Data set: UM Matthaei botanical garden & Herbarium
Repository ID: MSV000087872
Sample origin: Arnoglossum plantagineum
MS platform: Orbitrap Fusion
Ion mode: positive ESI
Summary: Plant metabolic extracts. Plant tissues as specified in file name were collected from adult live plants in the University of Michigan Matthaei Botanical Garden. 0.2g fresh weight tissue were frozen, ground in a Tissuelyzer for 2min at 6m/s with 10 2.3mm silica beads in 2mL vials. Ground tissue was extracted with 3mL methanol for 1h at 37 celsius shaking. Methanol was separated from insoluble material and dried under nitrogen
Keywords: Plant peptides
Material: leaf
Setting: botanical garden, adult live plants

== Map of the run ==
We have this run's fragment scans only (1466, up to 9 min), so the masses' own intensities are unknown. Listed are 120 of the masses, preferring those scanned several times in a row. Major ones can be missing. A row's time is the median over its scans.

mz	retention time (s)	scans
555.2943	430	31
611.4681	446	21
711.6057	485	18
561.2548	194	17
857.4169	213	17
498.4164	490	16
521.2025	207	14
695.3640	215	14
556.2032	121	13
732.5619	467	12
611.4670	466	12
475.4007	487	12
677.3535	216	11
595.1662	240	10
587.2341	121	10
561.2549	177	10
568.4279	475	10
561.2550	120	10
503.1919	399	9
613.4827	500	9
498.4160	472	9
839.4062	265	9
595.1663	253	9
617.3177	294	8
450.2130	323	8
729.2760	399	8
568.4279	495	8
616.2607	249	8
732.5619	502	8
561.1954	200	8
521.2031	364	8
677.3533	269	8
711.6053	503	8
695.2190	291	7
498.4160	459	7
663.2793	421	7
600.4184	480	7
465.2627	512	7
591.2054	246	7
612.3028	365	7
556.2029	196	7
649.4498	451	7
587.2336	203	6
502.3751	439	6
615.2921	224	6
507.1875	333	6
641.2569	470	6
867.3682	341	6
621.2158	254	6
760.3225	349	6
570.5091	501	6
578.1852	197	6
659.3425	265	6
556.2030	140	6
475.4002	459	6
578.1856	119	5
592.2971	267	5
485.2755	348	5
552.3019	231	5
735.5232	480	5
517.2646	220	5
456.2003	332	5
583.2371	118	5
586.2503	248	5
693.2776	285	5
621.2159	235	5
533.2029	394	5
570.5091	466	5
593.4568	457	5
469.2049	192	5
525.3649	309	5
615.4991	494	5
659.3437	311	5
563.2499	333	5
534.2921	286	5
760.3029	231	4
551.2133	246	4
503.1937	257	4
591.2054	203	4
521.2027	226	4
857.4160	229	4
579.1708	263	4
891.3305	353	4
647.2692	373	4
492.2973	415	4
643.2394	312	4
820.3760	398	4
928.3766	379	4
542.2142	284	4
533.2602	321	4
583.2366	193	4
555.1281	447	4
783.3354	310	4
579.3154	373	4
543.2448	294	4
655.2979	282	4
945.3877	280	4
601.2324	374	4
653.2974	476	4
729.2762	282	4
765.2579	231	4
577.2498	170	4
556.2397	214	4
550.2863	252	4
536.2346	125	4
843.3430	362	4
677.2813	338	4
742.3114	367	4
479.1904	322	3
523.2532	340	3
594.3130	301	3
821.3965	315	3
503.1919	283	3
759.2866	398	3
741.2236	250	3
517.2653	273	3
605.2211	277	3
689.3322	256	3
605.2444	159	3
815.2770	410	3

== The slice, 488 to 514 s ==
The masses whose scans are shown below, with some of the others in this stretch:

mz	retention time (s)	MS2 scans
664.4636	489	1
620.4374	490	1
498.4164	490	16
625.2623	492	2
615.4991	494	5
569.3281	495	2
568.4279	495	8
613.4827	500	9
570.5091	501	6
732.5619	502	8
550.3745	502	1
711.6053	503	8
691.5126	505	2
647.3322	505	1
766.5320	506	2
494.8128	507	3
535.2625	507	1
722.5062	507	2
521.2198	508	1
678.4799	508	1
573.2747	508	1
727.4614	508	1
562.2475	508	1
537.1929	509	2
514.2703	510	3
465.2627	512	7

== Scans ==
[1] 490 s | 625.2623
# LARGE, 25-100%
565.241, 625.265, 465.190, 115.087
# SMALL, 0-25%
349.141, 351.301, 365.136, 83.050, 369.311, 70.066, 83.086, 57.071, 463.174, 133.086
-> Likely formula C32H42O11 ([M+Na]+, ion C32H42NaO11+). Confidence 0.97.
Peaks:
- 625.265 C32H42NaO11+ (precursor)
- 565.241 C30H38NaO9+ loss of C2H4O2
- 463.174 C25H28NaO7+
- 365.136 C20H22NaO5+
- 349.141 C20H22NaO4+
- 133.086 C6H13O3+
- 83.086 C6H11+
- 83.050 C5H7O+
- 57.071 C4H9+

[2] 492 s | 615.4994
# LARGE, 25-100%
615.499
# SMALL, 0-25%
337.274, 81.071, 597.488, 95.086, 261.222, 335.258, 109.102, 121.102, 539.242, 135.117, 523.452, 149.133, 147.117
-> Ion formula C39H67O5+; adduct and structure open. Confidence 0.99. Likely class: Glycerolipids.
Peaks:
- 615.499 C39H67O5+ (precursor)
- 597.488 C39H65O4+ loss of H2O
- 523.452 C36H59O2+ loss of C3H8O3
- 337.274 C21H37O3+
- 335.258 C21H35O3+
- 261.222 C18H29O+
- 149.133 C11H17+
- 147.117 C11H15+
- 135.117 C10H15+
- 121.102 C9H13+
- 109.102 C8H13+
- 95.086 C7H11+
- 81.071 C6H9+

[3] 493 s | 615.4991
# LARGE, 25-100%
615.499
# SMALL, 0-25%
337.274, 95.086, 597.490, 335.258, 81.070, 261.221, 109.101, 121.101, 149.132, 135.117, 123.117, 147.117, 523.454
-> Ion formula C39H67O5+; adduct and structure open. Confidence 0.99. Likely class: Glycerolipids.
Peaks:
- 615.499 C39H67O5+ (precursor)
- 597.490 C39H65O4+ loss of H2O
- 523.454 C36H59O2+ loss of C3H8O3
- 337.274 C21H37O3+
- 335.258 C21H35O3+
- 261.221 C18H29O+
- 149.132 C11H17+
- 147.117 C11H15+
- 135.117 C10H15+
- 123.117 C9H15+
- 121.101 C9H13+
- 109.101 C8H13+
- 95.086 C7H11+
- 81.070 C6H9+

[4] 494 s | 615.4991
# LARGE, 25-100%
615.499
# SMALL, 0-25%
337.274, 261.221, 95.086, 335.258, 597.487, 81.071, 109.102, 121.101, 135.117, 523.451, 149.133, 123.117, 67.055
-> Ion formula C39H67O5+; adduct and structure open. Confidence 0.99. Likely class: Glycerolipids.
Peaks:
- 615.499 C39H67O5+ (precursor)
- 597.487 C39H65O4+ loss of H2O
- 523.451 C36H59O2+ loss of C3H8O3
- 337.274 C21H37O3+
- 335.258 C21H35O3+
- 261.221 C18H29O+
- 149.133 C11H17+
- 135.117 C10H15+
- 123.117 C9H15+
- 121.101 C9H13+
- 109.102 C8H13+
- 95.086 C7H11+
- 81.071 C6H9+
- 67.055 C5H7+

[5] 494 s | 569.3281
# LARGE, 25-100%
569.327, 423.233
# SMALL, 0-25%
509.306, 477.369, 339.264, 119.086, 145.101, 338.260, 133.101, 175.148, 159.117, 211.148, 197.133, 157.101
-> Precursor loses C2H4O2 to 509.306. Fragments with one fitting formula: 159.117 C12H15+, 145.101 C11H13+, 133.101 C10H13+, 119.086 C9H11+. Ranked ion formulas (unconfirmed): C25H49N2O12+, score 0.31.

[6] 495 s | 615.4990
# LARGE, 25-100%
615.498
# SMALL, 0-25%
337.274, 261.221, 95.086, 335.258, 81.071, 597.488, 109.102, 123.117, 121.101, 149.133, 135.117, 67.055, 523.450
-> Ion formula C39H67O5+; adduct and structure open. Confidence 0.99. Likely class: Glycerolipids.
Peaks:
- 615.498 C39H67O5+ (precursor)
- 597.488 C39H65O4+ loss of H2O
- 523.450 C36H59O2+ loss of C3H8O3
- 337.274 C21H37O3+
- 335.258 C21H35O3+
- 261.221 C18H29O+
- 149.133 C11H17+
- 135.117 C10H15+
- 123.117 C9H15+
- 121.101 C9H13+
- 109.102 C8H13+
- 95.086 C7H11+
- 81.071 C6H9+
- 67.055 C5H7+

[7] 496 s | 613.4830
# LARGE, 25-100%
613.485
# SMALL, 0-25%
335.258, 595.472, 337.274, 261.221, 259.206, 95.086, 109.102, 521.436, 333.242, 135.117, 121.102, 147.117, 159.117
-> Ion formula C39H65O5+; adduct and structure open. Confidence 1.00. Likely class: Glycerolipids.
Peaks:
- 613.485 C39H65O5+ (precursor)
- 595.472 C39H63O4+ loss of H2O
- 521.436 C36H57O2+ loss of C3H8O3
- 337.274 C21H37O3+
- 335.258 C21H35O3+
- 333.242 C21H33O3+
- 261.221 C18H29O+
- 259.206 C18H27O+
- 159.117 C12H15+
- 147.117 C11H15+
- 135.117 C10H15+
- 121.102 C9H13+
- 109.102 C8H13+
- 95.086 C7H11+

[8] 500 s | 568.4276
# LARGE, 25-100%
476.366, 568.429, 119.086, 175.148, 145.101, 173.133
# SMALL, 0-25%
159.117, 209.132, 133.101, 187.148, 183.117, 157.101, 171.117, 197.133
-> Fragments with one fitting formula: 173.133 C13H17+, 171.117 C13H15+, 159.117 C12H15+, 157.101 C12H13+, 145.101 C11H13+, 133.101 C10H13+, 119.086 C9H11+. Ranked ion formulas (unconfirmed): C36H59NO2P+, score 0.14.

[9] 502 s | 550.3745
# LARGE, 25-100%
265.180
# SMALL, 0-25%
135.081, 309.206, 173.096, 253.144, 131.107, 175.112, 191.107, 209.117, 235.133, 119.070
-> [M+NH4]+ of C31H48O7; best candidate, uncertain: CCCCOCCOCC(O)COc1ccc(C(C)(C)c2ccc(OCC(O)COCCCC)cc2)cc1. Confidence 0.65. Likely class: Benzene and substituted derivatives.
Candidates for C31H48O7 [M+NH4]+, with the chance of each:
- CCCCOCCOCC(O)COc1ccc(C(C)(C)c2ccc(OCC(O)COCCCC)cc2)cc1 0.65
- CC(C)COCCOCC(O)COc1ccc(C(C)(C)c2ccc(OCC(O)COCC(C)C)cc2)cc1 (in silico) 0.03
- not listed 0.32
Peaks:
- 309.206 C18H29O4+
- 265.180 C16H25O3+
- 173.096 C12H13O+
- 135.081 C9H11O+

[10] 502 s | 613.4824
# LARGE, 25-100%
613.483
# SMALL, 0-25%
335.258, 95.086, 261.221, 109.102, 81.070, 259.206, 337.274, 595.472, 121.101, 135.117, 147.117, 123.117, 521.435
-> Ion formula C39H65O5+; adduct and structure open. Confidence 1.00. Likely class: Glycerolipids.
Peaks:
- 613.483 C39H65O5+ (precursor)
- 595.472 C39H63O4+ loss of H2O
- 521.435 C36H57O2+ loss of C3H8O3
- 337.274 C21H37O3+
- 335.258 C21H35O3+
- 261.221 C18H29O+
- 259.206 C18H27O+
- 147.117 C11H15+
- 135.117 C10H15+
- 123.117 C9H15+
- 121.101 C9H13+
- 109.102 C8H13+
- 95.086 C7H11+
- 81.070 C6H9+

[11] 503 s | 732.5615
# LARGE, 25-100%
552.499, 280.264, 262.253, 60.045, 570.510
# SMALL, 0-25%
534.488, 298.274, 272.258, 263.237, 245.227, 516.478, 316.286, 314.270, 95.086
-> Likely formula C40H77NO10 ([M+H]+, ion C40H78NO10+). Confidence 0.99. Likely class: Sphingolipids.
Peaks:
- 570.510 C34H68NO5+
- 552.499 C34H66NO4+
- 534.488 C34H64NO3+
- 298.274 C18H36NO2+
- 280.264 C18H34NO+
- 272.258 C16H34NO2+
- 263.237 C18H31O+
- 262.253 C18H32N+
- 245.227 C18H29+
- 60.045 C2H6NO+

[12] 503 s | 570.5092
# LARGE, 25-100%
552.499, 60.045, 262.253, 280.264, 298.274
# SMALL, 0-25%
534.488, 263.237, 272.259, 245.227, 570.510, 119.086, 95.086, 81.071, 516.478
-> Ion formula C34H68NO5+; adduct and structure open. Confidence 1.00.
Peaks:
- 570.510 C34H68NO5+ (precursor)
- 552.499 C34H66NO4+ loss of H2O
- 534.488 C34H64NO3+ loss of 2 H2O
- 516.478 C34H62NO2+ loss of 3 H2O
- 298.274 C18H36NO2+
- 280.264 C18H34NO+
- 272.259 C16H34NO2+
- 263.237 C18H31O+
- 262.253 C18H32N+
- 245.227 C18H29+
- 119.086 C9H11+
- 95.086 C7H11+
- 81.071 C6H9+
- 60.045 C2H6NO+

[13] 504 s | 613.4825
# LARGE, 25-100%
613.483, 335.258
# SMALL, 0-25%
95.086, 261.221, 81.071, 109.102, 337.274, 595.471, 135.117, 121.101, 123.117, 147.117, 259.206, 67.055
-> Ion formula C39H65O5+; adduct and structure open. Confidence 1.00. Likely class: Glycerolipids.
Peaks:
- 613.483 C39H65O5+ (precursor)
- 595.471 C39H63O4+ loss of H2O
- 337.274 C21H37O3+
- 335.258 C21H35O3+
- 261.221 C18H29O+
- 259.206 C18H27O+
- 147.117 C11H15+
- 135.117 C10H15+
- 123.117 C9H15+
- 121.101 C9H13+
- 109.102 C8H13+
- 95.086 C7H11+
- 81.071 C6H9+
- 67.055 C5H7+

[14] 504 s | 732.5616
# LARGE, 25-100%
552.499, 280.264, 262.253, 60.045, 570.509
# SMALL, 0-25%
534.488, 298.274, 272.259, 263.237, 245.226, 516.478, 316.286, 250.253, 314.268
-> Likely formula C40H77NO10 ([M+H]+, ion C40H78NO10+). Confidence 0.99. Likely class: Sphingolipids.
Peaks:
- 570.509 C34H68NO5+
- 552.499 C34H66NO4+
- 534.488 C34H64NO3+
- 298.274 C18H36NO2+
- 280.264 C18H34NO+
- 272.259 C16H34NO2+
- 263.237 C18H31O+
- 262.253 C18H32N+
- 245.226 C18H29+
- 60.045 C2H6NO+

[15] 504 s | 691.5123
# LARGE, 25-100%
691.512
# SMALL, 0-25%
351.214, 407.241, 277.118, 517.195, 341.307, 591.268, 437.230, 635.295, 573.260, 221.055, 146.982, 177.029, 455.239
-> Ranked ion formulas (unconfirmed): C36H71N2O10+, score 0.13.

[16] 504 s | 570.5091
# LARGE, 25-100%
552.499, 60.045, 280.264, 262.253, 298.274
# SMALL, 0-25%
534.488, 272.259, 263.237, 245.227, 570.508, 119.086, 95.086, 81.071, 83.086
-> Ion formula C34H68NO5+; adduct and structure open. Confidence 1.00.
Peaks:
- 570.508 C34H68NO5+ (precursor)
- 552.499 C34H66NO4+ loss of H2O
- 534.488 C34H64NO3+ loss of 2 H2O
- 298.274 C18H36NO2+
- 280.264 C18H34NO+
- 272.259 C16H34NO2+
- 263.237 C18H31O+
- 262.253 C18H32N+
- 245.227 C18H29+
- 119.086 C9H11+
- 95.086 C7H11+
- 83.086 C6H11+
- 81.071 C6H9+
- 60.045 C2H6NO+

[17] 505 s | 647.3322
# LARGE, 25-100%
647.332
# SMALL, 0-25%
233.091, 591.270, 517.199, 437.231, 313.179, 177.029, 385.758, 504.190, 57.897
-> Best ion formula, uncertain: C33H53NaO9P+. This ion alone may not settle the call. Confidence 0.69.
Peaks:
- 647.332 C33H53NaO9P+ (precursor)
- 591.270 C29H45NaO9P+ loss of C4H8
- 517.199 C25H35NaO8P+
- 504.190 C24H34NaO8P+•
- 233.091 C8H19NaO4P+
- 177.029 C4H11NaO4P+

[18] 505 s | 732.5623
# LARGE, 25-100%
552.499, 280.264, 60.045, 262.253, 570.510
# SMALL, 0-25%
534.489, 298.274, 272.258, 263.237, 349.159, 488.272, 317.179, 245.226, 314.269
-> Likely formula C40H77NO10 ([M+H]+, ion C40H78NO10+). Confidence 0.99. Likely class: Sphingolipids.
Peaks:
- 570.510 C34H68NO5+
- 552.499 C34H66NO4+
- 534.489 C34H64NO3+
- 314.269 C18H36NO3+
- 298.274 C18H36NO2+
- 280.264 C18H34NO+
- 272.258 C16H34NO2+
- 263.237 C18H31O+
- 262.253 C18H32N+
- 245.226 C18H29+
- 60.045 C2H6NO+

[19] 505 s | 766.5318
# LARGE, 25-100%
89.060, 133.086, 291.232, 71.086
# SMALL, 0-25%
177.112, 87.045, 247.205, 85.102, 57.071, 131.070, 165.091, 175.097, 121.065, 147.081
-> [M+NH4]+ of C39H72O13; a weak lead is CCCCCCCCCc1ccc(OCCOCCOCCOCCOCCOCCOCCOCCOCCOCCOCCOCCO)cc1 or something close to it. Confidence 0.52.
Candidates for C39H72O13 [M+NH4]+, with the chance of each:
- CCCCCCCCCc1ccc(OCCOCCOCCOCCOCCOCCOCCOCCOCCOCCOCCOCCO)cc1 0.33
- CCCCCCC(C)(C)c1ccc(OCCOCCOCCOCCOCCOCCOCCOCCOCCOCCOCCOCCO)cc1 0.04
- not listed 0.63
Peaks:
- 291.232 C19H31O2+
- 247.205 C17H27O+
- 177.112 C8H17O4+
- 175.097 C8H15O4+
- 165.091 C10H13O2+
- 147.081 C10H11O+
- 133.086 C6H13O3+
- 131.070 C6H11O3+
- 121.065 C8H9O+
- 89.060 C4H9O2+
- 87.045 C4H7O2+
- 85.102 C6H13+
- 71.086 C5H11+
- 57.071 C4H9+

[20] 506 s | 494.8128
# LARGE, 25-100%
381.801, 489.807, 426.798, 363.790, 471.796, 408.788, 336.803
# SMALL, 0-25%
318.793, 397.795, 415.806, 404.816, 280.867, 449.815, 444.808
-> Likely inorganic or metal-containing ion. Confidence 0.80.

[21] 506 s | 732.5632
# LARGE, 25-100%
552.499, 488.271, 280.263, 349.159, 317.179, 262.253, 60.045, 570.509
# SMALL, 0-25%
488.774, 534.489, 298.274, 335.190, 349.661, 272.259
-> Likely formula C40H77NO10 ([M+H]+, ion C40H78NO10+). Confidence 0.99. Likely class: Sphingolipids.
Peaks:
- 570.509 C34H68NO5+
- 552.499 C34H66NO4+
- 534.489 C34H64NO3+
- 317.179 C22H23NO+•
- 298.274 C18H36NO2+
- 280.263 C18H34NO+
- 272.259 C16H34NO2+
- 262.253 C18H32N+
- 60.045 C2H6NO+

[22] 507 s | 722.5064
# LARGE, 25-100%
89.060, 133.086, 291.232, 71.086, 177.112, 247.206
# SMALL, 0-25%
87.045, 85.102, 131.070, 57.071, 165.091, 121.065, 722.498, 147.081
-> [M+NH4]+ of C37H68O12; a weak lead is CCCCCCCCCc1ccc(OCCOCCOCCOCCOCCOCCOCCOCCOCCOCCOCCO)cc1 or something close to it. Confidence 0.52. Likely class: Phenol ethers.
Candidates for C37H68O12 [M+NH4]+, with the chance of each:
- CCCCCCCCCc1ccc(OCCOCCOCCOCCOCCOCCOCCOCCOCCOCCOCCO)cc1 0.37
- CCCCCCC(C)(C)c1ccc(OCCOCCOCCOCCOCCOCCOCCOCCOCCOCCOCCO)cc1 0.11
- CCC(C)CCC(CC)c1ccc(OCCOCCOCCOCCOCCOCCOCCOCCOCCOCCOCCO)cc1 0.06
- not listed 0.46
Peaks:
- 722.498 C37H72NO12+ (precursor)
- 291.232 C19H31O2+
- 247.206 C17H27O+
- 177.112 C8H17O4+
- 165.091 C10H13O2+
- 147.081 C10H11O+
- 133.086 C6H13O3+
- 131.070 C6H11O3+
- 121.065 C8H9O+
- 89.060 C4H9O2+
- 87.045 C4H7O2+
- 85.102 C6H13+
- 71.086 C5H11+
- 57.071 C4H9+

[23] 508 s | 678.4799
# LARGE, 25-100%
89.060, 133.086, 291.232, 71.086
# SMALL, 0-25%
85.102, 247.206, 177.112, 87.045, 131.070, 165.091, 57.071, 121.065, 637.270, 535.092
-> Likely formula C35H64O11 ([M+NH4]+, ion C35H68NO11+). Confidence 0.97. Likely class: Phenol ethers.
Candidates for C35H64O11 [M+NH4]+, with the chance of each:
- CCCCCCCCCc1ccc(OCCOCCOCCOCCOCCOCCOCCOCCOCCOCCO)cc1 0.29
- CCCCCCC(C)(C)c1ccc(OCCOCCOCCOCCOCCOCCOCCOCCOCCOCCO)cc1 0.14
- CC(C)C(C)CC(C)(C)c1ccc(OCCOCCOCCOCCOCCOCCOCCOCCOCCOCCO)cc1 0.06
- CC(C)CCCCCCc1ccc(OCCOCCOCCOCCOCCOCCOCCOCCOCCOCCO)cc1 0.03
- not listed 0.48
Peaks:
- 291.232 C19H31O2+
- 247.206 C17H27O+
- 177.112 C8H17O4+
- 165.091 C10H13O2+
- 133.086 C6H13O3+
- 131.070 C6H11O3+
- 121.065 C8H9O+
- 89.060 C4H9O2+
- 87.045 C4H7O2+
- 85.102 C6H13+
- 71.086 C5H11+
- 57.071 C4H9+

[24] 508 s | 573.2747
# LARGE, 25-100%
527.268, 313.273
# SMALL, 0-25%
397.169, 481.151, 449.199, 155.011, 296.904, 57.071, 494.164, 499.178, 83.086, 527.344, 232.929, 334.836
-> Best ion formula, uncertain: C37H37N2O4+. Confidence 0.63.
Peaks:
- 527.268 C36H35N2O2+ loss of CH2O2
- 397.169 C29H21N2+
- 83.086 C6H11+
- 57.071 C4H9+

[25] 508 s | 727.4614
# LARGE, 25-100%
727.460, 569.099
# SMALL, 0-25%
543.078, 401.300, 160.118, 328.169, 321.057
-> Appears at about the same time as scan 22, and together they fit one molecule, C37H68O12, as [M+NH4]+ there and [M+Na]+ here. That would make the ion C37H68NaO12+.

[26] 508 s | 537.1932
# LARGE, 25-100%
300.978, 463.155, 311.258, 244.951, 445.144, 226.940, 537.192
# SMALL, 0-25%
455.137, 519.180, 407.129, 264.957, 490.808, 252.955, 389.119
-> No confident match or formula.

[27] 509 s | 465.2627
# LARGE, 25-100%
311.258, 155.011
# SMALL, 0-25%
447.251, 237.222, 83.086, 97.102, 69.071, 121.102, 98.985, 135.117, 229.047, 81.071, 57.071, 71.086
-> Tentatively the lipid LPG 16:1 (C22H43O9P, [M+H-H2O]+). Confidence 0.61.
Peaks:
- 447.251 C22H40O7P+ loss of H2O
- 311.258 C19H35O3+
- 237.222 C16H29O+
- 155.011 C3H8O5P+
- 121.102 C9H13+
- 98.985 H4O4P+
- 97.102 C7H13+
- 83.086 C6H11+
- 69.071 C5H9+

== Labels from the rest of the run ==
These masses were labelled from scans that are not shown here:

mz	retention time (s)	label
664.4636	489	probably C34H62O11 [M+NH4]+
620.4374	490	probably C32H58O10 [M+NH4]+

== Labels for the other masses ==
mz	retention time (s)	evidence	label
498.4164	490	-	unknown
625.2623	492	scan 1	probably C32H42O11 [M+Na]+
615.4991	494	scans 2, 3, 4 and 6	C39H67O5+
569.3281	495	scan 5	unknown
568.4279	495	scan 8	unknown
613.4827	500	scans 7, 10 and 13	C39H65O5+
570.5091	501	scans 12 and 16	C34H68NO5+
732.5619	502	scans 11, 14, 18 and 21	probably C40H77NO10 [M+H]+
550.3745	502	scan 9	tentatively CCCCOCCOCC(O)COc1ccc(C(C)(C)c2ccc(OCC(O)COCCCC)cc2)cc1, C31H48O7 [M+NH4]+, usually a lab contaminant
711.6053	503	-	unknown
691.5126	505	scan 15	unknown
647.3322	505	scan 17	tentatively C33H53NaO9P+
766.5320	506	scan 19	tentatively CCCCCCCCCc1ccc(OCCOCCOCCOCCOCCOCCOCCOCCOCCOCCOCCOCCO)cc1 or an isomer, C39H72O13 [M+NH4]+, usually a lab contaminant
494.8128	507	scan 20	probably an inorganic or metal-containing ion
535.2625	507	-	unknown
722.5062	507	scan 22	tentatively CCCCCCCCCc1ccc(OCCOCCOCCOCCOCCOCCOCCOCCOCCOCCOCCO)cc1 or an isomer, C37H68O12 [M+NH4]+, usually a lab contaminant
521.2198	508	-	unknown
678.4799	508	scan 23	probably C35H64O11 [M+NH4]+
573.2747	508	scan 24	tentatively C37H37N2O4+
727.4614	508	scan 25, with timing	probably [M+Na]+ of the molecule that gives 722.5062 (C37H68O12), usually a lab contaminant
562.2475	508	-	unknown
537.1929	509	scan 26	unknown
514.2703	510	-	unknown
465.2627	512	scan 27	tentatively LPG 16:1, C22H43O9P [M+H-H2O]+

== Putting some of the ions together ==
- At 507 s, 2 masses probably come from one molecule, tentatively CCCCCCCCCc1ccc(OCCOCCOCCOCCOCCOCCOCCOCCOCCOCCOCCO)cc1 or an isomer (C37H68O12), usually a lab contaminant: 722.5062 [M+NH4]+ and 727.4614 [M+Na]+.